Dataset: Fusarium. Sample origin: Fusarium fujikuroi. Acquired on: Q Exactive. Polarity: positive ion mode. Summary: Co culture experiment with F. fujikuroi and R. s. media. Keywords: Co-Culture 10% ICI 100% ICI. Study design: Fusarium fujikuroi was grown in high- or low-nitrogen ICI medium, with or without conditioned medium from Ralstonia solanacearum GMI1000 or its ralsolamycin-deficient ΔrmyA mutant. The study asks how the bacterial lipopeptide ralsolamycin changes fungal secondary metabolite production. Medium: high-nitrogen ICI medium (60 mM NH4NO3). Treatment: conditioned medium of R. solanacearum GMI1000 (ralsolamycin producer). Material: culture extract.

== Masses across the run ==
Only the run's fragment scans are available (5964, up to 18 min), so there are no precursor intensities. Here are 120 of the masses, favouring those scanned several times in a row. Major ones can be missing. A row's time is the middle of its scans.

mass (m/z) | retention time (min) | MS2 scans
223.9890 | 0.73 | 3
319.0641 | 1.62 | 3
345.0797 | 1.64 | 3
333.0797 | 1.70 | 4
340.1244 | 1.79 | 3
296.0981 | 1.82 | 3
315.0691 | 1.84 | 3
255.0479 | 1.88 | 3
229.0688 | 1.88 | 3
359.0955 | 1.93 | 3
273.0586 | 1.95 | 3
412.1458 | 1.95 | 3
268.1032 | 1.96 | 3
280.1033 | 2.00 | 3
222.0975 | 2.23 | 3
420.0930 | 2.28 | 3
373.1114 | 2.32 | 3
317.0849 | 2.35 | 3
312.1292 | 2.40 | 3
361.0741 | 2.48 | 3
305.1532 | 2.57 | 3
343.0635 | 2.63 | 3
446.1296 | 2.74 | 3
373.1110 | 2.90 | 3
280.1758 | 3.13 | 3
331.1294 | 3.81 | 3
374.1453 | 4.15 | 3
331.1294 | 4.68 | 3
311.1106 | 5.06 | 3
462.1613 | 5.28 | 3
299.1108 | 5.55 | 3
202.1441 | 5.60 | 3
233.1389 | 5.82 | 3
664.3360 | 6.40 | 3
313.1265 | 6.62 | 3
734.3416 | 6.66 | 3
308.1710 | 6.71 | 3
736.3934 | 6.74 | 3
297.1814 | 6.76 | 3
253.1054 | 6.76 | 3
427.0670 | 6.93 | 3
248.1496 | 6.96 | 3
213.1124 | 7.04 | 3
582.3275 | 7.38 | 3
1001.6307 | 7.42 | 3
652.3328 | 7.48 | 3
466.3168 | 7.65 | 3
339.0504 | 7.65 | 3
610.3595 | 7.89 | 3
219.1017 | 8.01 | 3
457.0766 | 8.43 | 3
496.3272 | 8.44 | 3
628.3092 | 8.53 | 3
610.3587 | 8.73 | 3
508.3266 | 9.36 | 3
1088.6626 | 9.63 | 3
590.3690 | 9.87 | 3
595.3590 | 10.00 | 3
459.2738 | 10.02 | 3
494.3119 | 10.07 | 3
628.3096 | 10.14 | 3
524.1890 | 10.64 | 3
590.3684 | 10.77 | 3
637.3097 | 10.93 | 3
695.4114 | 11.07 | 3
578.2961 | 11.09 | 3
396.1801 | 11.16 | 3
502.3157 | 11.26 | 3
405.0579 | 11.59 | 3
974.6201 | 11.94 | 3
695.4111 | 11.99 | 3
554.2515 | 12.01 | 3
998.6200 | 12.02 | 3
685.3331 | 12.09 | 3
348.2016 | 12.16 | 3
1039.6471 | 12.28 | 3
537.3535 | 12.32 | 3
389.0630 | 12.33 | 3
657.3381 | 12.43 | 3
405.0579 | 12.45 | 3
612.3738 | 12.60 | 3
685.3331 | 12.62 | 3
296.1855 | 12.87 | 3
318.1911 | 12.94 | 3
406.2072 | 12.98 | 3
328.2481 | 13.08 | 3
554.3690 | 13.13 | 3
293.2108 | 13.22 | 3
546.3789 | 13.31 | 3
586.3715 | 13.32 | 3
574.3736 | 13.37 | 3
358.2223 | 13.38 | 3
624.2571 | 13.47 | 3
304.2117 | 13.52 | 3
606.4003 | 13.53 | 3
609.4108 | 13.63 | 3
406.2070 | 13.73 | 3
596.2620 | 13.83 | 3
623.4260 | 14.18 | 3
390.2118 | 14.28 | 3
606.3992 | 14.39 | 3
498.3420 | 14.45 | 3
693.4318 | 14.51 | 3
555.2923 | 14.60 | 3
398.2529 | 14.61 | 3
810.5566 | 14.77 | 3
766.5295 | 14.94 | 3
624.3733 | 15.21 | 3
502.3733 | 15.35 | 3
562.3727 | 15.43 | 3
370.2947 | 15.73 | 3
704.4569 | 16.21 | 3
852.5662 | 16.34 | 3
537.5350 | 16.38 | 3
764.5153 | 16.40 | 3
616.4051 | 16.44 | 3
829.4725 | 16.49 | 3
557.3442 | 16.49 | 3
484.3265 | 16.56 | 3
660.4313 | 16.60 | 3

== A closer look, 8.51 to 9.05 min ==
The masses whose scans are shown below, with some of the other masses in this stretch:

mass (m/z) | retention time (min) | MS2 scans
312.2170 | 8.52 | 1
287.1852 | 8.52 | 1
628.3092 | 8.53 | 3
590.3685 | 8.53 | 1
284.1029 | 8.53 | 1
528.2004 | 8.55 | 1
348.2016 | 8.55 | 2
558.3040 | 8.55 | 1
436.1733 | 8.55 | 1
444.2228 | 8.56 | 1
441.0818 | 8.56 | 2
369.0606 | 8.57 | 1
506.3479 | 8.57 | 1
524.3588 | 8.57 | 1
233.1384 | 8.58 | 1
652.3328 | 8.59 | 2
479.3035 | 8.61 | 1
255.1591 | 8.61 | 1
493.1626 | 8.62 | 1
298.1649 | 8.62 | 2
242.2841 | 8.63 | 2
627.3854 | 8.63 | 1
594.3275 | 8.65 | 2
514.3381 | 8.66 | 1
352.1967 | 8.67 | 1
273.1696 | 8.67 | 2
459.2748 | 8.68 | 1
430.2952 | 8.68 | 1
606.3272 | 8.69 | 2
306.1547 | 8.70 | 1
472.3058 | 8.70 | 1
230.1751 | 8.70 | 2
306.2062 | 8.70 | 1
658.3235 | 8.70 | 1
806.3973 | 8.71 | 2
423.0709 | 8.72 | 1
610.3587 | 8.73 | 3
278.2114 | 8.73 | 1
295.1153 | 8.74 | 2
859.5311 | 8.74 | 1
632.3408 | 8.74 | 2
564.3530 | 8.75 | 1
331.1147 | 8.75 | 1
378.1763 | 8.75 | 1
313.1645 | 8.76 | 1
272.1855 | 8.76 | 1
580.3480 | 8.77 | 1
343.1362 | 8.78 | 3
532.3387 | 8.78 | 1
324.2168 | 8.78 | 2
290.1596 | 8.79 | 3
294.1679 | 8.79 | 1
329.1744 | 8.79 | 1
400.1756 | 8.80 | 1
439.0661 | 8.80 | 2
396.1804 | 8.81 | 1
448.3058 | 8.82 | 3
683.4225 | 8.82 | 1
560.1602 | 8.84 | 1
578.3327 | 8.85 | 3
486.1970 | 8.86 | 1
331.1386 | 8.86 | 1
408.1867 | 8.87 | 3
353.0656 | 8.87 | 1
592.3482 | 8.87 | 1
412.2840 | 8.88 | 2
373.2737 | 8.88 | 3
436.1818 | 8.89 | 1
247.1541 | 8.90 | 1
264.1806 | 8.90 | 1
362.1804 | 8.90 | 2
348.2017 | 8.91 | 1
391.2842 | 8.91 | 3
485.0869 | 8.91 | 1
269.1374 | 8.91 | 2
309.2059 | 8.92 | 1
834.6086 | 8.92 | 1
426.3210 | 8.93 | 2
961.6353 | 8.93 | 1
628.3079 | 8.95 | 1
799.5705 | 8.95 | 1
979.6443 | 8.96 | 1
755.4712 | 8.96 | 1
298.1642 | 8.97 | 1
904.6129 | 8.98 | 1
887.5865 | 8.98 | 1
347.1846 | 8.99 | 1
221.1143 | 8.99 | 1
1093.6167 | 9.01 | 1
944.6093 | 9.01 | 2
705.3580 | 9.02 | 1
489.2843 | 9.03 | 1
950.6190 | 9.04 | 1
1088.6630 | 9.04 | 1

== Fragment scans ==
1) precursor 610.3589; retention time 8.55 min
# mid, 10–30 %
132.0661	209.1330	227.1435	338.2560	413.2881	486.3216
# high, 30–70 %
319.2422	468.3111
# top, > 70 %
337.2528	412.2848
By mass alone: 132.0661 C5H10NO3+. No confident formula. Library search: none.

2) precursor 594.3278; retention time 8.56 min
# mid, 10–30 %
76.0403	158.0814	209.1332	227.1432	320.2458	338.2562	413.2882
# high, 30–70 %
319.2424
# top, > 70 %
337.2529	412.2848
By mass alone: 76.0403 C2H6NO2+. No confident formula. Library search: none.

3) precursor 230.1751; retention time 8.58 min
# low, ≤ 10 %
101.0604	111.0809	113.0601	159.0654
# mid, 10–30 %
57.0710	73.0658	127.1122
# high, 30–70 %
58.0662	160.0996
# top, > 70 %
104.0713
Likely formula C12H23NO3 ([M+H]+, ion C12H24NO3+).
Structure candidates for C12H23NO3 [M+H]+, most likely first: 2-(octanoylamino)butanoic acid, CCCCCCCC(=O)NC(CC)C(=O)O (in silico), p=0.20; 3-[methyl(octanoyl)amino]propanoic acid, CCCCCCCC(=O)N(C)CCC(=O)O, p=0.03; none of these, p=0.77
Peak formulas, by exact mass: 57.0710 = C4H9+ (loss of C8H15NO3); 58.0662 = C3H8N+ (loss of C9H16O3); 73.0658 = C4H9O+ (loss of C8H15NO2); 101.0604 = C5H9O2+ (loss of C7H15NO); 104.0713 = C4H10NO2+ (loss of C8H14O); 111.0809 = C7H11O+ (loss of C5H13NO2); 113.0601 = C6H9O2+ (loss of C6H15NO); 127.1122 = C8H15O+ (loss of C4H9NO2)

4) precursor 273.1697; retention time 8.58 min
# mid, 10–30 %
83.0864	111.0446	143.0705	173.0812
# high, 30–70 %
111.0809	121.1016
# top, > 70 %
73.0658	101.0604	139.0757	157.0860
Tentative composition C14H25O5+. This scan alone may not settle the call.
Peak formulas, by exact mass: 73.0658 = C4H9O+; 83.0864 = C6H11+ (loss of C8H14O5); 101.0604 = C5H9O2+ (loss of C9H16O3); 111.0446 = C6H7O2+ (loss of C8H18O3); 111.0809 = C7H11O+ (loss of C7H14O4); 121.1016 = C9H13+ (loss of C5H12O5); 139.0757 = C8H11O2+ (loss of C6H14O3); 157.0860 = C8H13O3+ (loss of C6H12O2); 173.0812 = C8H13O4+ (loss of C6H12O)

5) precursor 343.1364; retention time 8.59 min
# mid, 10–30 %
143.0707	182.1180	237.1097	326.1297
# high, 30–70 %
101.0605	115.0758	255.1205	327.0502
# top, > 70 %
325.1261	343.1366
Tentative composition C14H24NaO8+. Another ion of the same compound would help confirm this.
Peak formulas, by exact mass: 101.0605 = C5H9O2+; 115.0758 = C6H11O2+; 237.1097 = C11H18NaO4+ (loss of C3H6O4); 255.1205 = C11H20NaO5+ (loss of C3H4O3); 325.1261 = C14H22NaO7+ (loss of H2O); 343.1366 = precursor

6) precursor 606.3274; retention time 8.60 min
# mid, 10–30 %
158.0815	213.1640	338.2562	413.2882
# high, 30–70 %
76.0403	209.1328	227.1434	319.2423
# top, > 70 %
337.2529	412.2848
Tentative composition C32H48NO10+.
Peak formulas, by exact mass: 76.0403 = C2H6NO2+; 158.0815 = C7H12NO3+; 209.1328 = C16H17+; 213.1640 = C16H21+; 227.1434 = C16H19O+; 319.2423 = C24H31+; 337.2529 = C24H33O+; 412.2848 = C26H38NO3+ (loss of C6H10O7)

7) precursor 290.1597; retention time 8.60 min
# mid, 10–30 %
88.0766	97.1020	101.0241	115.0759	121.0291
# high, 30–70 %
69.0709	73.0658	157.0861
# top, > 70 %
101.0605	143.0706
The ion is C13H24NO6+.
Peak formulas, by exact mass: 69.0709 = C5H9+; 73.0658 = C4H9O+; 97.1020 = C7H13+ (loss of C6H11NO6); 101.0241 = C4H5O3+ (loss of C9H19NO3); 101.0605 = C5H9O2+ (loss of C8H15NO4); 115.0759 = C6H11O2+ (loss of C7H13NO4); 121.0291 = C7H5O2+; 157.0861 = C8H13O3+ (loss of C5H11NO3)

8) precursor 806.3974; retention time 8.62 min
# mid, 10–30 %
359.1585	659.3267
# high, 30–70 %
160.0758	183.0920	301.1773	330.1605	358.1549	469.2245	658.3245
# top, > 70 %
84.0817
By mass alone: 84.0817 C5H10N+. Often a marker: 84.0817 (lysine or pipecolate immonium); isomers are possible. No confident formula. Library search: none.

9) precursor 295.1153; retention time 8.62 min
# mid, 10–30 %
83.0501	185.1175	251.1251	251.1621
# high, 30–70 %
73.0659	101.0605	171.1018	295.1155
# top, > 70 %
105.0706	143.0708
Likely formula C13H20O6 ([M+Na]+, ion C13H20NaO6+). This scan alone may not settle the call.
Peak formulas, by exact mass: 73.0659 = C4H9O+; 83.0501 = C5H7O+; 101.0605 = C5H9O2+ (loss of C8H11NaO4); 105.0706 = C8H9+ (loss of C5H11NaO6); 171.1018 = C9H15O3+ (loss of C4H5NaO3); 185.1175 = C10H17O3+ (loss of C3H3NaO3); 295.1155 = precursor

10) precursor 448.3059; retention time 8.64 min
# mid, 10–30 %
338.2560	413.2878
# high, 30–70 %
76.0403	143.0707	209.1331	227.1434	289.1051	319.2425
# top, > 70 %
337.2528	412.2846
The ion is C26H42NO5+.
Peak formulas, by exact mass: 76.0403 = C2H6NO2+; 209.1331 = C16H17+; 227.1434 = C16H19O+; 319.2425 = C24H31+; 337.2528 = C24H33O+; 412.2846 = C26H38NO3+ (loss of 2 H2O)

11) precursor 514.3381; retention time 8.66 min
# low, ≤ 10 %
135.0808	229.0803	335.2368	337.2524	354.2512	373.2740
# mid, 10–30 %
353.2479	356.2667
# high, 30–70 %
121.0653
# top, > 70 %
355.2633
Likely formula C27H44O8 ([M+NH4]+, ion C27H48NO8+). Likely class: Steroids and steroid derivatives.
Structure candidates for C27H44O8 [M+NH4]+, most likely first: CC(CCC(=O)OC(=O)C(O)CO)C1CCC2C3C(O)CC4CC(O)CCC4(C)C3CC(O)C12C, p=0.07; CC(CCC(=O)O)C1CCC2C3C(O)CC4CC(OC(=O)OCCO)CCC4(C)C3CC(O)C12C (in silico), p=0.04; none of these, p=0.89
Peak formulas, by exact mass: 121.0653 = C8H9O+; 135.0808 = C9H11O+; 335.2368 = C24H31O+; 337.2524 = C24H33O+; 353.2479 = C24H33O2+; 354.2512 = C16H36NO7+ (loss of C11H12O); 355.2633 = C24H35O2+; 373.2740 = C24H37O3+

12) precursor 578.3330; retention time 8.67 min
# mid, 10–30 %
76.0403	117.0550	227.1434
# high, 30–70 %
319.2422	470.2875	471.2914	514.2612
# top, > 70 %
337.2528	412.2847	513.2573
By mass alone: 117.0550 C5H9O3+. No confident formula. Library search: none.

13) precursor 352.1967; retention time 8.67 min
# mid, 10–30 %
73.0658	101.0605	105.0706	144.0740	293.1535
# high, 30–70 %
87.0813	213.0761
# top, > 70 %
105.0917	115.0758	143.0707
Candidate ion formulas, none certain: C15H30NO8+ 0.58. Top candidate: [M+NH4]+ of C15H26O8. Under C15H30NO8+: fragments: 115.0758 C6H11O2+, 105.0917 C5H13O2+, 105.0706 C8H9+, 101.0605 C5H9O2+, 87.0813 C5H11O+, 73.0658 C4H9O+. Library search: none.

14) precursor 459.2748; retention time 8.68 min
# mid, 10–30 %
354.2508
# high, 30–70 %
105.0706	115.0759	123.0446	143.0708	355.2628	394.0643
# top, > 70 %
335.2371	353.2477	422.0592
Tentative composition C27H39O6+.
Peak formulas, by exact mass: 105.0706 = C8H9+; 115.0759 = C6H11O2+; 123.0446 = C7H7O2+; 335.2371 = C24H31O+ (loss of C3H8O5); 353.2477 = C24H33O2+ (loss of C3H6O4); 355.2628 = C24H35O2+ (loss of C3H4O4)

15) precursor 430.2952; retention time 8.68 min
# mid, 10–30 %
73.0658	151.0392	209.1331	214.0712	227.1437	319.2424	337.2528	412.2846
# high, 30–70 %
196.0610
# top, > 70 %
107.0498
The ion is C26H40NO4+.
Peak formulas, by exact mass: 73.0658 = C4H9O+; 107.0498 = C7H7O+; 151.0392 = C8H7O3+; 196.0610 = C9H10NO4+; 209.1331 = C16H17+; 227.1437 = C16H19O+; 319.2424 = C24H31+; 337.2528 = C24H33O+ (loss of C2H7NO3); 412.2846 = C26H38NO3+ (loss of H2O)

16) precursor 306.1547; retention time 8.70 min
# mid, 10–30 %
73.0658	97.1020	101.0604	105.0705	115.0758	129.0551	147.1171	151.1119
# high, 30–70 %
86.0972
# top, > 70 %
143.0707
The ion is C13H24NO7+.
Peak formulas, by exact mass: 73.0658 = C4H9O+; 97.1020 = C7H13+; 101.0604 = C5H9O2+; 105.0705 = C8H9+; 115.0758 = C6H11O2+ (loss of C7H13NO5); 129.0551 = C6H9O3+ (loss of C7H15NO4); 147.1171 = C11H15+; 151.1119 = C10H15O+ (loss of C3H9NO6)

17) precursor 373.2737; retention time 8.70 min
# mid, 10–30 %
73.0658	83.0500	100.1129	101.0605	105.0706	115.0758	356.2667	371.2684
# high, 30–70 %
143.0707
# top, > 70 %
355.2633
The ion is C24H37O3+.
Peak formulas, by exact mass: 73.0658 = C4H9O+; 83.0500 = C5H7O+; 101.0605 = C5H9O2+; 105.0706 = C8H9+; 115.0758 = C6H11O2+; 355.2633 = C24H35O2+ (loss of H2O)

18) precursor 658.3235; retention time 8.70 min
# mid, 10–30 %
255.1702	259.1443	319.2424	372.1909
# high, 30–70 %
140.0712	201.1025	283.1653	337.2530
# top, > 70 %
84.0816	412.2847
By mass alone: 140.0712 C7H10NO2+, 84.0816 C5H10N+. Often a marker: 84.0816 (lysine or pipecolate immonium); isomers are possible. No confident formula. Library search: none.

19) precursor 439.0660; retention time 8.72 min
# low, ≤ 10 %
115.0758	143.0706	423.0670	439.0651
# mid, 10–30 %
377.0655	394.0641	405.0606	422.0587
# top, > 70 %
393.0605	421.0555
Tentative composition C22H15O10+.
Peak formulas, by exact mass: 377.0655 = C21H13O7+ (loss of CH2O3); 393.0605 = C21H13O8+ (loss of CH2O2); 421.0555 = C22H13O9+ (loss of H2O); 439.0651 = precursor

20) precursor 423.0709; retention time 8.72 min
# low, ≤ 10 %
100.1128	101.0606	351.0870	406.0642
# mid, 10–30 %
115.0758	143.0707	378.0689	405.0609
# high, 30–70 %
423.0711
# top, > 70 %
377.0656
Likely formula C22H14O9 ([M+H]+, ion C22H15O9+).
Peak formulas, by exact mass: 351.0870 = C20H15O6+ (loss of C2O3); 377.0656 = C21H13O7+ (loss of CH2O2); 405.0609 = C22H13O8+ (loss of H2O); 423.0711 = precursor

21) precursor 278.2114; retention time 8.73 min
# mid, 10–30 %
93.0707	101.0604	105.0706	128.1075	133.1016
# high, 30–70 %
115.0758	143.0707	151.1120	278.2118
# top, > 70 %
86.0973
The ion is C17H28NO2+.
Peak formulas, by exact mass: 86.0973 = C5H12N+ (loss of C12H16O2); 93.0707 = C7H9+ (loss of C10H19NO2); 101.0604 = C5H9O2+ (loss of C12H19N); 105.0706 = C8H9+ (loss of C9H19NO2); 115.0758 = C6H11O2+ (loss of C11H17N); 128.1075 = C7H14NO+ (loss of C10H14O); 133.1016 = C10H13+ (loss of C7H15NO2); 151.1120 = C10H15O+ (loss of C7H13NO); 278.2118 = precursor

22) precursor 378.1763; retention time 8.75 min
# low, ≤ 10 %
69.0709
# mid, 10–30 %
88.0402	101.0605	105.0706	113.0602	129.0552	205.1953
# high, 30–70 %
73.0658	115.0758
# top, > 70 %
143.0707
Tentative composition C16H28NO9+.
Peak formulas, by exact mass: 69.0709 = C5H9+; 73.0658 = C4H9O+; 101.0605 = C5H9O2+; 105.0706 = C8H9+; 113.0602 = C6H9O2+; 115.0758 = C6H11O2+; 129.0552 = C6H9O3+

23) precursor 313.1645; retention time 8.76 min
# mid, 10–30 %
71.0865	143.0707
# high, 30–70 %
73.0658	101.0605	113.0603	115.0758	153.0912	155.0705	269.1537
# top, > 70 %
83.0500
Likely formula C16H24O6 ([M+H]+, ion C16H25O6+).
Peak formulas, by exact mass: 71.0865 = C5H11+; 73.0658 = C4H9O+; 83.0500 = C5H7O+; 101.0605 = C5H9O2+; 113.0603 = C6H9O2+; 115.0758 = C6H11O2+ (loss of C10H14O4); 153.0912 = C9H13O2+ (loss of C7H12O4); 155.0705 = C8H11O3+ (loss of C8H14O3)

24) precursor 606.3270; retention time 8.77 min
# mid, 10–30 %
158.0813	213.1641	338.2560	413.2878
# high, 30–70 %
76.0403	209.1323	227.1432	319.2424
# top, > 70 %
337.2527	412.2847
Tentative composition C32H48NO10+.
Peak formulas, by exact mass: 76.0403 = C2H6NO2+; 158.0813 = C7H12NO3+; 209.1323 = C16H17+; 213.1641 = C16H21+; 227.1432 = C16H19O+; 319.2424 = C24H31+; 337.2527 = C24H33O+; 412.2847 = C26H38NO3+ (loss of C6H10O7)

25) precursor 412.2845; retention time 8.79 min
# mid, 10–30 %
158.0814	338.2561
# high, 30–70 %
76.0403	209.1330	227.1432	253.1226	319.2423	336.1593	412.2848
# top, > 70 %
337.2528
The ion is C26H38NO3+. May be an in-source fragment.
Peak formulas, by exact mass: 76.0403 = C2H6NO2+; 158.0814 = C7H12NO3+; 209.1330 = C16H17+; 227.1432 = C16H19O+ (loss of C10H19NO2); 253.1226 = C17H17O2+ (loss of C9H21NO); 319.2423 = C24H31+ (loss of C2H7NO3); 337.2528 = C24H33O+ (loss of C2H5NO2); 412.2848 = precursor

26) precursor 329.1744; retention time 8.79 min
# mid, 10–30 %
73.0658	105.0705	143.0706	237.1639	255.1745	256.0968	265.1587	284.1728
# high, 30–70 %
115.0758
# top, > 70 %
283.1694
The ion is C20H25O4+.
Peak formulas, by exact mass: 73.0658 = C4H9O+; 105.0705 = C8H9+; 115.0758 = C6H11O2+; 237.1639 = C18H21+ (loss of C2H4O4); 255.1745 = C18H23O+ (loss of C2H2O3); 265.1587 = C19H21O+ (loss of CH2O2 + H2O); 283.1694 = C19H23O2+ (loss of CH2O2)

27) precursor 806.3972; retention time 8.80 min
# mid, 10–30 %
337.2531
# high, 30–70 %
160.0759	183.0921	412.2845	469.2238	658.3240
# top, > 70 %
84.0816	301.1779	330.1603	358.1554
By mass alone: 84.0816 C5H10N+. Often a marker: 84.0816 (lysine or pipecolate immonium); isomers are possible. No confident formula. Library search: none.

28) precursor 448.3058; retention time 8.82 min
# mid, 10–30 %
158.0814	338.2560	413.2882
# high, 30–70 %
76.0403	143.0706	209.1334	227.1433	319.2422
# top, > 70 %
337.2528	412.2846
The ion is C26H42NO5+. Likely class: Steroids and steroid derivatives.
Peak formulas, by exact mass: 76.0403 = C2H6NO2+; 158.0814 = C7H12NO3+; 209.1334 = C16H17+; 227.1433 = C16H19O+; 319.2422 = C24H31+; 337.2528 = C24H33O+; 412.2846 = C26H38NO3+ (loss of 2 H2O)

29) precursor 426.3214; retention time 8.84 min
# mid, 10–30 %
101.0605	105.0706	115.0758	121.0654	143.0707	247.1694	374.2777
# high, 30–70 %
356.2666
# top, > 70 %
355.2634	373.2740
[M+NH4]+ of C24H40O5: cholic acid, CC(CCC(=O)O)C1CCC2C3C(O)CC4CC(O)CCC4(C)C3CC(O)C12C, or an isomer much like it. Likely class: Steroids and steroid derivatives.
Structure candidates for C24H40O5 [M+NH4]+, most likely first: cholic acid, CC(CCC(=O)O)C1CCC2C3C(O)CC4CC(O)CCC4(C)C3CC(O)C12C, p=0.43; Muricholic acid, CC(CCC(=O)O)C1CCC2C3C(O)C(O)C4CC(O)CCC4(C)C3CCC12C, p=0.10; CC(CCC(=O)O)C1C(O)CC2C3C(O)CC4CCCCC4(C)C3CC(O)C21C, p=0.07; CC(CCC(=O)O)C1CC(O)C2C3CCC4CC(O)CCC4(C)C3C(O)CC12C, p=0.05; 1,3,12-Trihydroxycholan-24-oic acid, CC(CCC(=O)O)C1CCC2C3CCC4CC(O)CC(O)C4(C)C3CC(O)C12C, p=0.04; none of these, p=0.31
Peak formulas, by exact mass: 101.0605 = C5H9O2+; 105.0706 = C8H9+; 115.0758 = C6H11O2+; 121.0654 = C8H9O+; 355.2634 = C24H35O2+; 373.2740 = C24H37O3+ (loss of 2 H2O + NH3)

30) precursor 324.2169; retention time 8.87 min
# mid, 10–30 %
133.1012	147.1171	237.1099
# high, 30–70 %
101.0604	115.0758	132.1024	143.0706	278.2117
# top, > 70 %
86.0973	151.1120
[M+H]+ of C18H29NO4. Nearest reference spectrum JA-L-Ile, CCC=CCC1C(=O)CCC1CC(=O)NC(C(=O)O)C(C)CC; the fit is partial, so an isomer is as likely.
Peak formulas, by exact mass: 86.0973 = C5H12N+; 132.1024 = C6H14NO2+ (loss of C12H16O2); 133.1012 = C10H13+ (loss of C8H17NO4); 147.1171 = C11H15+ (loss of C7H15NO4); 151.1120 = C10H15O+ (loss of C8H15NO3); 278.2117 = C17H28NO2+ (loss of CH2O2)

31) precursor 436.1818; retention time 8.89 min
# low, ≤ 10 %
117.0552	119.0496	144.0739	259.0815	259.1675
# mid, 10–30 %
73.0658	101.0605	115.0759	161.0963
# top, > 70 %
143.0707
Candidate ion formulas, none certain: C18H30NO11+ 0.69. Top candidate: [M+NH4]+ of C18H26O11. Under C18H30NO11+: fragment formulas: 259.0815 C11H15O7+, 161.0963 C11H13O+, 119.0496 C8H7O+, 117.0552 C5H9O3+, 115.0759 C6H11O2+, 101.0605 C5H9O2+, 73.0658 C4H9O+. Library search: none.

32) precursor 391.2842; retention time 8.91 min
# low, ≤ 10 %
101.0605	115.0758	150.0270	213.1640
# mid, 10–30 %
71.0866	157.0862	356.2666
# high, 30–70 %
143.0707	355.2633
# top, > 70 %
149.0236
The ion is C24H39O4+.
Peak formulas, by exact mass: 71.0866 = C5H11+; 101.0605 = C5H9O2+; 115.0758 = C6H11O2+; 149.0236 = C8H5O3+; 157.0862 = C8H13O3+; 213.1640 = C16H21+ (loss of C8H18O4); 355.2633 = C24H35O2+ (loss of 2 H2O)

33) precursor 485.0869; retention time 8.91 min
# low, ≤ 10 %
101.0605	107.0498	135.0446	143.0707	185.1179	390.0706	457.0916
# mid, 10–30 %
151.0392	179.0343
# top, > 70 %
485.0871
Candidate ion formulas, none certain: C27H17O9+ 0.60. Under C27H17O9+: assigned ions: 457.0916 C26H17O8+, 179.0343 C9H7O4+, 151.0392 C8H7O3+, 135.0446 C8H7O2+, 107.0498 C7H7O+. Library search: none.

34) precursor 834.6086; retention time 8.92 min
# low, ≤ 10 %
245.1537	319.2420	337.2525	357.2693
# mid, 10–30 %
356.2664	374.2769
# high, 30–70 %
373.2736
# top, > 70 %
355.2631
Comes out with scan 29, and together they fit one molecule, C24H40O5, as [M+NH4]+ there and [2M+NH4]+ here. So this ion is probably C48H84NO10+.
Peak formulas, by exact mass: 337.2525 = C24H33O+; 355.2631 = C24H35O2+; 373.2736 = C24H37O3+

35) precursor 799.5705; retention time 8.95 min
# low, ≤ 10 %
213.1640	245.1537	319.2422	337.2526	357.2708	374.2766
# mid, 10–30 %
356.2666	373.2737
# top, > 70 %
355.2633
The ion is C48H79O9+. Another ion of the same compound would help confirm this.
Peak formulas, by exact mass: 245.1537 = C16H21O2+; 337.2526 = C24H33O+; 355.2633 = C24H35O2+; 373.2737 = C24H37O3+

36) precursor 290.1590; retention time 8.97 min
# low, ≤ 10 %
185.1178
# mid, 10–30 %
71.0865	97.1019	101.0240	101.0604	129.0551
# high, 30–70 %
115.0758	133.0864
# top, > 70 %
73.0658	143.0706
Likely formula C13H20O6 ([M+NH4]+, ion C13H24NO6+).
Peak formulas, by exact mass: 71.0865 = C5H11+; 73.0658 = C4H9O+; 97.1019 = C7H13+ (loss of C6H11NO6); 101.0240 = C4H5O3+ (loss of C9H19NO3); 101.0604 = C5H9O2+ (loss of C8H15NO4); 115.0758 = C6H11O2+ (loss of C7H13NO4); 129.0551 = C6H9O3+ (loss of C7H15NO3); 133.0864 = C6H13O3+ (loss of C7H11NO3); 185.1178 = C10H17O3+ (loss of C3H7NO3)

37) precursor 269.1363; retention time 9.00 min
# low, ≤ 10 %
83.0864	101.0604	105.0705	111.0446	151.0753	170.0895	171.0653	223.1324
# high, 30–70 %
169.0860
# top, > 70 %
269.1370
By mass alone: 105.0705 C8H9+, 101.0604 C5H9O2+, 83.0864 C6H11+. No confident formula. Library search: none.

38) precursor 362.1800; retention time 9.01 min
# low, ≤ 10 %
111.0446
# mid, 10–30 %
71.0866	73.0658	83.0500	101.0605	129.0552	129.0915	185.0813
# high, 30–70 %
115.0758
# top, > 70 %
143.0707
Likely formula C16H24O8 ([M+NH4]+, ion C16H28NO8+).
Peak formulas, by exact mass: 71.0866 = C5H11+; 73.0658 = C4H9O+; 83.0500 = C5H7O+; 101.0605 = C5H9O2+; 111.0446 = C6H7O2+; 115.0758 = C6H11O2+; 129.0552 = C6H9O3+; 129.0915 = C7H13O2+; 185.0813 = C9H13O4+ (loss of C7H15NO4)

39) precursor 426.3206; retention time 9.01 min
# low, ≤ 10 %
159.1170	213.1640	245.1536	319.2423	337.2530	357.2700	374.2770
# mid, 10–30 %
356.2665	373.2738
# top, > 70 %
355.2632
[M+NH4]+, C24H40O5, CC(CCC(=O)O)C1CCC2C3C(O)CC4CC(O)CCC4(C)C3CC(O)C12C, cholic acid [level 2].
Peak formulas, by exact mass: 213.1640 = C16H21+; 337.2530 = C24H33O+; 355.2632 = C24H35O2+

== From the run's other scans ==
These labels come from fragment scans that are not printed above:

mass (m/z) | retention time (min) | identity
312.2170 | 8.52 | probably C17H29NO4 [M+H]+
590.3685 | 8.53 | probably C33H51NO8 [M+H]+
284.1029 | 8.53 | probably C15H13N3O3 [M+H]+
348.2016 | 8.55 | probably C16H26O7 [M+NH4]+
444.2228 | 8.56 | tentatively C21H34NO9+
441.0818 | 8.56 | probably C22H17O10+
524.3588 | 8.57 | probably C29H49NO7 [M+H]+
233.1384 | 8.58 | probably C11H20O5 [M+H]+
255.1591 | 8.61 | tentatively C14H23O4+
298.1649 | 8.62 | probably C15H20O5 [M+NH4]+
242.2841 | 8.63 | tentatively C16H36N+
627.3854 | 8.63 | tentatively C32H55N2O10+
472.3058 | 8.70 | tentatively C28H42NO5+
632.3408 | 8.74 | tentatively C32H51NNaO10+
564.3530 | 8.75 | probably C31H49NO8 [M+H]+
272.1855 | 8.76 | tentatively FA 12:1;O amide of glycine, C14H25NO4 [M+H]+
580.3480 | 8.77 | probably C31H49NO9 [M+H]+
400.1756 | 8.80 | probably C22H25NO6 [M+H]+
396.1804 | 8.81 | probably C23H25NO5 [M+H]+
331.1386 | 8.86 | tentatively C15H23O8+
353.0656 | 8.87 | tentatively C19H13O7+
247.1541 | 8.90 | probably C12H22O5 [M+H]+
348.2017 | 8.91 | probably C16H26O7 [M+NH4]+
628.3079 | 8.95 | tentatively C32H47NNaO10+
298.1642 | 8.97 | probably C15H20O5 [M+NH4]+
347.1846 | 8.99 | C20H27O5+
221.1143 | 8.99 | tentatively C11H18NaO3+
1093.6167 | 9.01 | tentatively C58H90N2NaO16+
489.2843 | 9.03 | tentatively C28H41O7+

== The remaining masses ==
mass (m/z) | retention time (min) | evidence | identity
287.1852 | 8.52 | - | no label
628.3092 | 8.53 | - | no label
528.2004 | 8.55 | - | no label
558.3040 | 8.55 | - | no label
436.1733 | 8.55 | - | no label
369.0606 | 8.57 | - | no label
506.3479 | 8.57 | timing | probably [M+H-H2O]+ of the molecule that gives 524.3588 (C29H49NO7)
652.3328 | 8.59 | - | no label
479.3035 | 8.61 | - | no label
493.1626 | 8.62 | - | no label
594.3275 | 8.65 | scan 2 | no label
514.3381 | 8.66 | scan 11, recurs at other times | probably C27H44O8 [M+NH4]+ (perhaps background, or a peak's tail)
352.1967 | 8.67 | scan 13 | no label
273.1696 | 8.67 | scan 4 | tentatively C14H25O5+
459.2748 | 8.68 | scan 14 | tentatively C27H39O6+
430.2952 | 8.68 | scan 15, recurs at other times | C26H40NO4+ (perhaps background, or a peak's tail)
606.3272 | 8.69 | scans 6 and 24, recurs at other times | tentatively C32H48NO10+ (perhaps background, or a peak's tail)
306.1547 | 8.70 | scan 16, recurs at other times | C13H24NO7+ (perhaps background, or a peak's tail)
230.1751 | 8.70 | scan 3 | probably C12H23NO3 [M+H]+
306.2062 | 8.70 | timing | probably [M+H-H2O]+ of the molecule that gives 324.2168 (tentatively JA-L-Ile or an isomer)
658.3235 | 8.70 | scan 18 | no label
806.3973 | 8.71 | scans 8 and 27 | no label
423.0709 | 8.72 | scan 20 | probably C22H14O9 [M+H]+
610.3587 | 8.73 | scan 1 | no label
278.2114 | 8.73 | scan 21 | C17H28NO2+
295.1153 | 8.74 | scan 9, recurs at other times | probably C13H20O6 [M+Na]+ (perhaps background, or a peak's tail)
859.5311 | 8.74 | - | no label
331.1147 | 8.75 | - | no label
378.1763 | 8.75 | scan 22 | tentatively C16H28NO9+
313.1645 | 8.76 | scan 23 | probably C16H24O6 [M+H]+
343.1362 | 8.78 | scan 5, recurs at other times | tentatively C14H24NaO8+ (perhaps background, or a peak's tail)
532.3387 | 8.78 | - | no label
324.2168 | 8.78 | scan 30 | tentatively JA-L-Ile or an isomer, C18H29NO4 [M+H]+
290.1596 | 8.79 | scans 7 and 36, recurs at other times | probably C13H20O6 [M+NH4]+ (perhaps background, or a peak's tail)
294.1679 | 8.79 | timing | probably [M+Na]+ of the molecule that gives 272.1855 (tentatively FA 12:1;O amide of glycine)
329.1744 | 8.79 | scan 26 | C20H25O4+
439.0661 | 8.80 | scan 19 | tentatively C22H15O10+
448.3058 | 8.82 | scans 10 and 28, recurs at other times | C26H42NO5+ (perhaps background, or a peak's tail)
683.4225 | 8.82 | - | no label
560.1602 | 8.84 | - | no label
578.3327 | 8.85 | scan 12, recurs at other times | no label (perhaps background, or a peak's tail)
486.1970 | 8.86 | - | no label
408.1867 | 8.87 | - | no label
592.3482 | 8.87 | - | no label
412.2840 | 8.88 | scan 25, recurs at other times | probably C26H38NO3+ (perhaps background, or a peak's tail)
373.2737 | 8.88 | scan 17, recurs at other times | C24H37O3+ (perhaps background, or a peak's tail)
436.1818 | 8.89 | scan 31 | no label
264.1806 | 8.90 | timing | probably [M+NH4]+ of the molecule that gives 247.1541 (C12H22O5)
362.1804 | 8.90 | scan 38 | probably C16H24O8 [M+NH4]+
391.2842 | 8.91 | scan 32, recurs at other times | C24H39O4+ (perhaps background, or a peak's tail)
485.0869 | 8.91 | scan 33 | no label
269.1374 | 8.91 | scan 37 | no label
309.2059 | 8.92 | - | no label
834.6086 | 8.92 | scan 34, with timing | probably [2M+NH4]+ of the molecule that gives 426.3210 (cholic acid or an isomer)
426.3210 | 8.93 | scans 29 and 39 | cholic acid or an isomer, C24H40O5 [M+NH4]+
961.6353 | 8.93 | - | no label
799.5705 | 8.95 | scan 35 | probably C48H79O9+
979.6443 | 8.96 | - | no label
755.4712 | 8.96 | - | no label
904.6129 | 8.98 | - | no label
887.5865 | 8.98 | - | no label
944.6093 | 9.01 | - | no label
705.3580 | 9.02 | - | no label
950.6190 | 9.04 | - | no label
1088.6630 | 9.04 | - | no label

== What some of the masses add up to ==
- At 8.57 min, 2 masses probably come from one molecule, C29H49NO7: 524.3588 [M+H]+ and 506.3479 [M+H-H2O]+.
- At 8.76 min, 2 masses probably come from one molecule, tentatively FA 12:1;O amide of glycine (C14H25NO4): 272.1855 [M+H]+ and 294.1679 [M+Na]+.
- At 8.78 min, 2 masses probably come from one molecule, tentatively JA-L-Ile or an isomer (C18H29NO4): 324.2168 [M+H]+ and 306.2062 [M+H-H2O]+.
- At 8.90 min, 2 masses probably come from one molecule, C12H22O5: 247.1541 [M+H]+ and 264.1806 [M+NH4]+.
- At 8.93 min, 2 masses probably come from one molecule, cholic acid or an isomer (C24H40O5): 426.3210 [M+NH4]+ and 834.6086 [2M+NH4]+.